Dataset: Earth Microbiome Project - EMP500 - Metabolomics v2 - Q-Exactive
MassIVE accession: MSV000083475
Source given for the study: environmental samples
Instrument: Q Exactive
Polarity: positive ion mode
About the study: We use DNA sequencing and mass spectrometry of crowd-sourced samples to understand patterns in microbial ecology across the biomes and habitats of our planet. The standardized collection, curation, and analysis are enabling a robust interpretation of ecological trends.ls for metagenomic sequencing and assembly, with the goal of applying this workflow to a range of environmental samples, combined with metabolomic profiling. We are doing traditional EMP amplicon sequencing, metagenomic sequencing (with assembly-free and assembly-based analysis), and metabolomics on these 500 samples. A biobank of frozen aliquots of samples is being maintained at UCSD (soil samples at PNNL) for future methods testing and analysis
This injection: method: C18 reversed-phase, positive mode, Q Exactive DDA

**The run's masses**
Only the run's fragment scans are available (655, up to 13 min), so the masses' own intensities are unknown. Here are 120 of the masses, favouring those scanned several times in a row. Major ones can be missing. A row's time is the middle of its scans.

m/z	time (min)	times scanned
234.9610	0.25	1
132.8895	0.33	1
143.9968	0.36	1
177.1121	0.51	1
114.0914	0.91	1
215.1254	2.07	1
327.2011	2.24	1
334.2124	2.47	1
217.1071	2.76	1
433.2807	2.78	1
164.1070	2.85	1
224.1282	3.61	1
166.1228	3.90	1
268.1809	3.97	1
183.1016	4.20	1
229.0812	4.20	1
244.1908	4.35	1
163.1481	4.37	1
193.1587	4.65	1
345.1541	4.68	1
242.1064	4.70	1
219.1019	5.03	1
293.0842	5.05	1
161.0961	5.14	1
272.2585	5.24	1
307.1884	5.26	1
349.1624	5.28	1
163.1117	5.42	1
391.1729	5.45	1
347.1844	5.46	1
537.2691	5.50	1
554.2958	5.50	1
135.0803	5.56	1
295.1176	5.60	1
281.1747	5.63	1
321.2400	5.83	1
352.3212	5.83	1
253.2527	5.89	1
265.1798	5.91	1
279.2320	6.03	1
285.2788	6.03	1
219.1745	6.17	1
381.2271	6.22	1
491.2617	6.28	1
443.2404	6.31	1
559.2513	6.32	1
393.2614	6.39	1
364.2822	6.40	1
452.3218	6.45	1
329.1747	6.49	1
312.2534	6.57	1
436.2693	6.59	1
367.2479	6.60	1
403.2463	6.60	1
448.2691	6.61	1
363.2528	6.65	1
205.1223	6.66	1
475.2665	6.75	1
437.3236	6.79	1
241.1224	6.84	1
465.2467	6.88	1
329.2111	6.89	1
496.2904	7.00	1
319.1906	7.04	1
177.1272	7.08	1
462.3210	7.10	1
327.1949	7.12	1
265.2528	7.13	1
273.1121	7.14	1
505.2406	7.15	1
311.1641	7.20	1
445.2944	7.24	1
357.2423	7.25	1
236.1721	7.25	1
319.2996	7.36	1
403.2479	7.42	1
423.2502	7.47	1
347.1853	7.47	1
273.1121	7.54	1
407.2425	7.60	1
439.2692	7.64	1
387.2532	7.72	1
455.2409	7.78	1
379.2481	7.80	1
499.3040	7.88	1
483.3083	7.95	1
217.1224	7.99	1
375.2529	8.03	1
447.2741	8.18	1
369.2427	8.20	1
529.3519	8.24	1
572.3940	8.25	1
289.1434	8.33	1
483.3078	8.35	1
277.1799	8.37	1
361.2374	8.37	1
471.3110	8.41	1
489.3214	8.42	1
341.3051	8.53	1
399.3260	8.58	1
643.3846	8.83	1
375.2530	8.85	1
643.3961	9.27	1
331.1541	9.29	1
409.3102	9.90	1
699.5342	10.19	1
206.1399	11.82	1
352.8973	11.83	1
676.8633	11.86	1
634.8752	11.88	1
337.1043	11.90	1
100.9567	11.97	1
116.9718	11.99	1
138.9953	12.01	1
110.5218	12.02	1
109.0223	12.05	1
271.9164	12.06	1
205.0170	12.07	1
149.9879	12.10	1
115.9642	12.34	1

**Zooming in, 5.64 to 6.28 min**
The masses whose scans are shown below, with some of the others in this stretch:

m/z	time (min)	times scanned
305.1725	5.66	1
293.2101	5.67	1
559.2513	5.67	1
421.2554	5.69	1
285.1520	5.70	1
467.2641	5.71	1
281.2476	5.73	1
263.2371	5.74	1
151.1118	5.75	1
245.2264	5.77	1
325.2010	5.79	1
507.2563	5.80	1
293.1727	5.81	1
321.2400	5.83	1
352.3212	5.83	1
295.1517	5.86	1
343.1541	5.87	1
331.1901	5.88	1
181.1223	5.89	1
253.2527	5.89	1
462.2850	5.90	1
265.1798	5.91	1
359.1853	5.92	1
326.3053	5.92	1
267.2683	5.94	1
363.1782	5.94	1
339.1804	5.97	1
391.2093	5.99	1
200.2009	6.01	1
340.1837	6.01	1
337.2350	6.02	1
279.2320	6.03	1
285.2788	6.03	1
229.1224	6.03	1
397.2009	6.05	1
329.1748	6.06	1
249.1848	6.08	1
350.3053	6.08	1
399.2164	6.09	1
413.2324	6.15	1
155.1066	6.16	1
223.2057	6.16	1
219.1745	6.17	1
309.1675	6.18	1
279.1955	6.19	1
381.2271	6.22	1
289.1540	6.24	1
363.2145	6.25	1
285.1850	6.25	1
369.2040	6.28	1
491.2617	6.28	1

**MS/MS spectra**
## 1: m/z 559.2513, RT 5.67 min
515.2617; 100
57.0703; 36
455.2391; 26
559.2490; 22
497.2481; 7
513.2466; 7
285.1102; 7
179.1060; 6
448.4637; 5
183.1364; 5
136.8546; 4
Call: Fragment formulas: 515.2617 C27H40NaO8+, 513.2466 C27H38NaO8+, 455.2391 C25H36NaO6+, 285.1102 C15H18NaO4+, 179.1060 C11H15O2+, 57.0703 C4H9+. Ion C28H40NaO10+, likely [M+Na]+ of C28H40O10; structure open. Estimated probability 0.96.

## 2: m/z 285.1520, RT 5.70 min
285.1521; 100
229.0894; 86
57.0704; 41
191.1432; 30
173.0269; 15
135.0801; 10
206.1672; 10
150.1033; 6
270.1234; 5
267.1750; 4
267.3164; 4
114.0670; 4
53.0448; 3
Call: Mass differences fit C4H8 to 229.0894. Tentative formulas, best first: C15H25O3S+ 0.89. The first would be C15H24O3S as [M+H]+. Assuming C15H25O3S+: fragments: 229.0894 C11H17O3S+, 57.0704 C4H9+.

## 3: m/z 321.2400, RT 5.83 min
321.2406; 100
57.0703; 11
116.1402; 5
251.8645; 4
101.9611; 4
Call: Composition C18H34NaO3+; not identified further. Another ion of the same compound would help confirm this.

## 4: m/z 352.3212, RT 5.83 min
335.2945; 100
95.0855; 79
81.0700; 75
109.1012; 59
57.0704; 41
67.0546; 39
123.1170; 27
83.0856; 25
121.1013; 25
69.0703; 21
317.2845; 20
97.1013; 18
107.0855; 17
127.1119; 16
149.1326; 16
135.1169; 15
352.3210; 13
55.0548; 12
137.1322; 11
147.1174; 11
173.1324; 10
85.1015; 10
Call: Mass differences fit NH3 to 335.2945, H2O + NH3 to 317.2845. Peaks explained: 335.2945 C22H39O2+, 109.1012 C8H13+, 95.0855 C7H11+, 81.0700 C6H9+. Tentatively the lipid FA 22:3 (C22H38O2, [M+NH4]+). Estimated probability 0.50.

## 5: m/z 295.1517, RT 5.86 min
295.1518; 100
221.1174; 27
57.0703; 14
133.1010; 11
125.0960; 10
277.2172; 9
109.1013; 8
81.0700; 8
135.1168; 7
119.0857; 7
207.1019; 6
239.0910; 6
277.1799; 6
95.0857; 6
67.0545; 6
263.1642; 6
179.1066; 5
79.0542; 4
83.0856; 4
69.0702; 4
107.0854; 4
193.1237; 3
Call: Low-mass fragments fit 133.1010 C10H13+, 125.0960 C8H13O+, 109.1013 C8H13+, 81.0700 C6H9+, 57.0703 C4H9+. Tentative formulas, best first: C14H24NaO5+ 0.08.

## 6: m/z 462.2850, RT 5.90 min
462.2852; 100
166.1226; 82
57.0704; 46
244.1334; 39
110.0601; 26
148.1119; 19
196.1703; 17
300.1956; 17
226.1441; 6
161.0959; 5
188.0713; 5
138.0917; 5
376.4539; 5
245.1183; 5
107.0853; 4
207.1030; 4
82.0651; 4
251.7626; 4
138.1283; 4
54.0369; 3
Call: Peaks explained: 244.1334 C15H18NO2+, 166.1226 C10H16NO+, 110.0601 C6H8NO+, 57.0704 C4H9+. Composition C26H40NO6+; not identified further. Estimated probability 0.97.

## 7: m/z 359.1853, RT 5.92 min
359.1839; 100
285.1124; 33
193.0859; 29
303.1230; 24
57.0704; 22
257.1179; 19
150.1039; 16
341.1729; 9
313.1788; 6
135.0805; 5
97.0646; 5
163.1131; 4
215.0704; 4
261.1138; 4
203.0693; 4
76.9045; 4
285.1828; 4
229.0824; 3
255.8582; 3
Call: Fragment formulas: 285.1124 C17H17O4+, 193.0859 C11H13O3+. Composition C21H27O5+; not identified further. Estimated probability 0.99.

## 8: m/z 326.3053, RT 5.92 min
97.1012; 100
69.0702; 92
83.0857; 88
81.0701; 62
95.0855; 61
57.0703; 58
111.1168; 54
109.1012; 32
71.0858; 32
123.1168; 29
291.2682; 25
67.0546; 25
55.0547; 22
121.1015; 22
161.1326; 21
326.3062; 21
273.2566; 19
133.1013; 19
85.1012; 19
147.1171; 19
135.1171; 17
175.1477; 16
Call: Fragments: 97.1012 C7H13+, 95.0855 C7H11+, 83.0857 C6H11+, 81.0701 C6H9+, 69.0702 C5H9+, 57.0703 C4H9+. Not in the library, but it fragments like FA 18:1 amide offset by +44.0262 = +C2H4O. Ion C20H40NO2+, neutral C20H39NO2. The formula is firmer than the structure.

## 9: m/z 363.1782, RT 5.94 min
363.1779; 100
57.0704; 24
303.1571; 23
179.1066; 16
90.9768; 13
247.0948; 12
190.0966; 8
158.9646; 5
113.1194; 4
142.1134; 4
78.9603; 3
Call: Mass differences fit C2H4O2 to 303.1571. Best ion formula, uncertain: C18H28NaO6+. Another ion of the same compound would help confirm this. Estimated probability 0.57.

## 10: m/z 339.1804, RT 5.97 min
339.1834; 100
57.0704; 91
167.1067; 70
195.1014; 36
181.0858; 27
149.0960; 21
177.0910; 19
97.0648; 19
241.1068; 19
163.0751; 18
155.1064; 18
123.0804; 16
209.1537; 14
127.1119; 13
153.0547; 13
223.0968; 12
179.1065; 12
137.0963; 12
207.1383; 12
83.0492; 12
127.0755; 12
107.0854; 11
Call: Assigned ions: 195.1014 C11H15O3+, 167.1067 C10H15O2+, 57.0704 C4H9+. Composition C18H27O6+; not identified further. Estimated probability 0.91.

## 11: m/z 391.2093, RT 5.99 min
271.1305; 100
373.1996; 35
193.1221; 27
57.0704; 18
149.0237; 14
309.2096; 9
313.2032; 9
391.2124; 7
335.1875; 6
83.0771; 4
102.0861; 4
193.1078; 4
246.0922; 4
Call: Mass differences fit H2O to 373.1996. Assigned product ions: 373.1996 C20H30NaO5+, 271.1305 C15H20NaO3+, 193.1221 C12H17O2+, 193.1078 C8H17O5+, 149.0237 C8H5O3+, 57.0704 C4H9+. Best ion formula, uncertain: C20H32NaO6+. Estimated probability 0.84.

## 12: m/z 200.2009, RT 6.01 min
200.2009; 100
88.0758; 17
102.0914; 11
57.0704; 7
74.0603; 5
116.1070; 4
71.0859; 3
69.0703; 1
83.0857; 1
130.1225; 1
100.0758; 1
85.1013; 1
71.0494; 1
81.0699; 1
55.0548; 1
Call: Peaks explained: 102.0914 C5H12NO+, 88.0758 C4H10NO+, 57.0704 C4H9+. Likely Dodecanamide, CCCCCCCCCCCC(N)=O or a close isomer (C12H25NO, [M+H]+). Estimated probability 0.76. Class: Fatty Acyls.

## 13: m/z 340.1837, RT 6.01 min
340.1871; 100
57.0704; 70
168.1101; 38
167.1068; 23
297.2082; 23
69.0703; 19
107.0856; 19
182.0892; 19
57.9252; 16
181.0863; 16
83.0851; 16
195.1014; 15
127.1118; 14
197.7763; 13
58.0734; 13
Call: Best ion formula, uncertain: C18H27O6+. The selected precursor is its M+1 isotope peak. Estimated probability 0.89.

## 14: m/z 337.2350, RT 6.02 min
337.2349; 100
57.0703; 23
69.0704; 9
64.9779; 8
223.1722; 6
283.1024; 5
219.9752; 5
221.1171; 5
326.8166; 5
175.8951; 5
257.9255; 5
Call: Composition C18H34NaO4+; not identified further. This scan alone may not settle the call.

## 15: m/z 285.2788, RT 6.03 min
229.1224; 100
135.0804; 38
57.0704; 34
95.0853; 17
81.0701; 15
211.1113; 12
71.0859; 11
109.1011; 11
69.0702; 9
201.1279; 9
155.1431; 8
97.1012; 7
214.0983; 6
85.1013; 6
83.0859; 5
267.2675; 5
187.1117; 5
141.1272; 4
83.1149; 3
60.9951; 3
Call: Fragments: 109.1011 C8H13+, 95.0853 C7H11+, 81.0701 C6H9+, 71.0859 C5H11+, 69.0702 C5H9+, 57.0704 C4H9+. Ion C18H37O2+, likely [M+H]+ of C18H36O2; structure open.

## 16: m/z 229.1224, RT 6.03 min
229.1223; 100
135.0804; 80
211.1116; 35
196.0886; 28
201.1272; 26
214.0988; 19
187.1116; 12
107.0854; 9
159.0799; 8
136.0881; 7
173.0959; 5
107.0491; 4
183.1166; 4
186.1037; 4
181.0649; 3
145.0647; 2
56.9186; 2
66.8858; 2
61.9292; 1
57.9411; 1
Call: Peaks explained: 211.1116 C15H15O+, 201.1272 C14H17O+, 135.0804 C9H11O+. Composition C15H17O2+; not identified further. Estimated probability 1.00.

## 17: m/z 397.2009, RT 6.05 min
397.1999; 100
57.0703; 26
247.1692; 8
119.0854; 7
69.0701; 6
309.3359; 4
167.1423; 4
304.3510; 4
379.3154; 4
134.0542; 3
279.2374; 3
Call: Fragment formulas: 247.1692 C16H23O2+, 119.0854 C9H11+, 69.0701 C5H9+, 57.0703 C4H9+. Best ion formula, uncertain: C24H29O5+. Estimated probability 0.74.

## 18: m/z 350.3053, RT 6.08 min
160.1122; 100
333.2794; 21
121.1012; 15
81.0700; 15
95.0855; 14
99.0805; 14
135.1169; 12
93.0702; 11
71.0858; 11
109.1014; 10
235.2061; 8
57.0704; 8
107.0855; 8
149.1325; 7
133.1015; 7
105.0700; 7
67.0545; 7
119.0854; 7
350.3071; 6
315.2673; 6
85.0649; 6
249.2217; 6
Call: Composition C22H40NO2+; not identified further. Estimated probability 1.00.

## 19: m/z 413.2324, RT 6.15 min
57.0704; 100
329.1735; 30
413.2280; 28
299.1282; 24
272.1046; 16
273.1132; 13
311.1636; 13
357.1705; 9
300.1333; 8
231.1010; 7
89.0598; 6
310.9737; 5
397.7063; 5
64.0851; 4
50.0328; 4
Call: Assigned ions: 311.1636 C20H23O3+, 299.1282 C18H19O4+, 273.1132 C16H17O4+, 57.0704 C4H9+. Composition C25H33O5+; not identified further. Estimated probability 0.99.

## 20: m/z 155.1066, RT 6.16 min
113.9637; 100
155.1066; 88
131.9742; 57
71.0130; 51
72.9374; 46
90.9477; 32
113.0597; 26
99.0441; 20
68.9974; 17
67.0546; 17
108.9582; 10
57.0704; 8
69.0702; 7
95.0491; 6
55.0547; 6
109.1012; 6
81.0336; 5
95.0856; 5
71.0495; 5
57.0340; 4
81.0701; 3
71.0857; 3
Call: Mass differences fit C3H6 to 113.0597, C4H8 to 99.0441. Assigned product ions: 113.0597 C6H9O2+, 71.0130 C3H3O2+. Ion C9H15O2+, likely [M+H]+ of C9H14O2; structure open. Much of the strong signal is not assigned to this ion.

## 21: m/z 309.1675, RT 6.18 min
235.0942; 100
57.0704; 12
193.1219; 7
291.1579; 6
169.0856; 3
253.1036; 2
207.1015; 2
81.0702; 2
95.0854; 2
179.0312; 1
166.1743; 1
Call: Assigned ions: 235.0942 C11H16NaO4+, 57.0704 C4H9+. Best ion formula, uncertain: C15H26NaO5+. Estimated probability 0.78.

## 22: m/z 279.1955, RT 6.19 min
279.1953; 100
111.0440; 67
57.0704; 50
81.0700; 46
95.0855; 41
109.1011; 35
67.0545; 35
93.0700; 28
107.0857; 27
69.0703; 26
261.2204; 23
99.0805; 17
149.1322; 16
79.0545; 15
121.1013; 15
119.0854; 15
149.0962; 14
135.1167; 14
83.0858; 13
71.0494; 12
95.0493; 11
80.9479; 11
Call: Fragment formulas: 111.0440 C6H7O2+, 81.0700 C6H9+, 57.0704 C4H9+. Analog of FA 18:4; mass difference +1.9793, +O -CH2. That gives C17H26O3 ([M+H]+). Treat the relationship as a lead only.

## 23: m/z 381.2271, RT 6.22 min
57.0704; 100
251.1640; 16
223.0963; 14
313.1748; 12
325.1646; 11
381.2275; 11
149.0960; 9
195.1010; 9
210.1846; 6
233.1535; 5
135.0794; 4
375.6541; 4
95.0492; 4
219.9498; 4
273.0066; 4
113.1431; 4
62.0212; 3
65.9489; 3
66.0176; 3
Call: Mass differences fit C4H8 to 325.1646. Tentative formulas, best first: C21H33O6+ 0.67. The first would be C21H32O6 as [M+H]+. Assuming C21H33O6+: assigned product ions: 251.1640 C15H23O3+, 223.0963 C12H15O4+, 57.0704 C4H9+.

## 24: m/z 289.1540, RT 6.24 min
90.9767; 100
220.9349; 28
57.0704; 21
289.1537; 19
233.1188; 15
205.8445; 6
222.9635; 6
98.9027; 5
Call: Reads as inorganic or metal-containing ion. Estimated probability 0.80.

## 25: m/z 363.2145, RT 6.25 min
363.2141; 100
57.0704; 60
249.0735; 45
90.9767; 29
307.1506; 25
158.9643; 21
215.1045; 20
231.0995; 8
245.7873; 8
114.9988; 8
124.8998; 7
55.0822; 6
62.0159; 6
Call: Best ion formula, uncertain: C19H32NaO5+. This scan alone may not settle the call. Estimated probability 0.74.

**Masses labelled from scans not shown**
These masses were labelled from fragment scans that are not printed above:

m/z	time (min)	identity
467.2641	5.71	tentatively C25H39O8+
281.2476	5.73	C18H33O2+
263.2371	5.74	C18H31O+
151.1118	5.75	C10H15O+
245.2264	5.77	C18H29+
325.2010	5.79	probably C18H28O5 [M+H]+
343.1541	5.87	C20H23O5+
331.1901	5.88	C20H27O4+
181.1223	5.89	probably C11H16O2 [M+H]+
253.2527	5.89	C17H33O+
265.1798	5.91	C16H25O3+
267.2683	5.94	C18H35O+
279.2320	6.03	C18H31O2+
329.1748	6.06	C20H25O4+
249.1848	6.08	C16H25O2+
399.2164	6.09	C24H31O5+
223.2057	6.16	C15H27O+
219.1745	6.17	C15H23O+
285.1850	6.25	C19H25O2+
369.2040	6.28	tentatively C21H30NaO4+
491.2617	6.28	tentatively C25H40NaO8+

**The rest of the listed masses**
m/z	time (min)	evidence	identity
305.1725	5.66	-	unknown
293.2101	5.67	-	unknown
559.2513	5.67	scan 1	probably C28H40O10 [M+Na]+
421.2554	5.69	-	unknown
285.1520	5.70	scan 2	unknown
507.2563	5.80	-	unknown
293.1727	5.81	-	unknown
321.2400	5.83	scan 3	probably C18H34NaO3+
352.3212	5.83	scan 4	tentatively FA 22:3, C22H38O2 [M+NH4]+
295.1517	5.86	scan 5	unknown
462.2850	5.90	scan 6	C26H40NO6+
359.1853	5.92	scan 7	C21H27O5+
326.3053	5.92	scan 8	C20H40NO2+
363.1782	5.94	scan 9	tentatively C18H28NaO6+
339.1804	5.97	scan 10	C18H27O6+
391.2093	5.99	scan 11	tentatively C20H32NaO6+
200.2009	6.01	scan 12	likely Dodecanamide or an isomer, C12H25NO [M+H]+, usually a lab contaminant
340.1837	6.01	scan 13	perhaps an isotope peak of C18H27O6+
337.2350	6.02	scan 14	probably C18H34NaO4+
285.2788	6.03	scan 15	probably C18H36O2 [M+H]+
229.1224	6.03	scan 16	C15H17O2+
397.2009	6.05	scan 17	tentatively C24H29O5+
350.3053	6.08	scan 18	C22H40NO2+
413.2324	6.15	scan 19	C25H33O5+
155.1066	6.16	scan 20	probably C9H14O2 [M+H]+ (the spectrum may be mixed)
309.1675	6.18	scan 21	tentatively C15H26NaO5+
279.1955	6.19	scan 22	probably C17H26O3 [M+H]+
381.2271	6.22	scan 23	unknown
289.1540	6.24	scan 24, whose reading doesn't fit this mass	unknown
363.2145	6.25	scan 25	tentatively C19H32NaO5+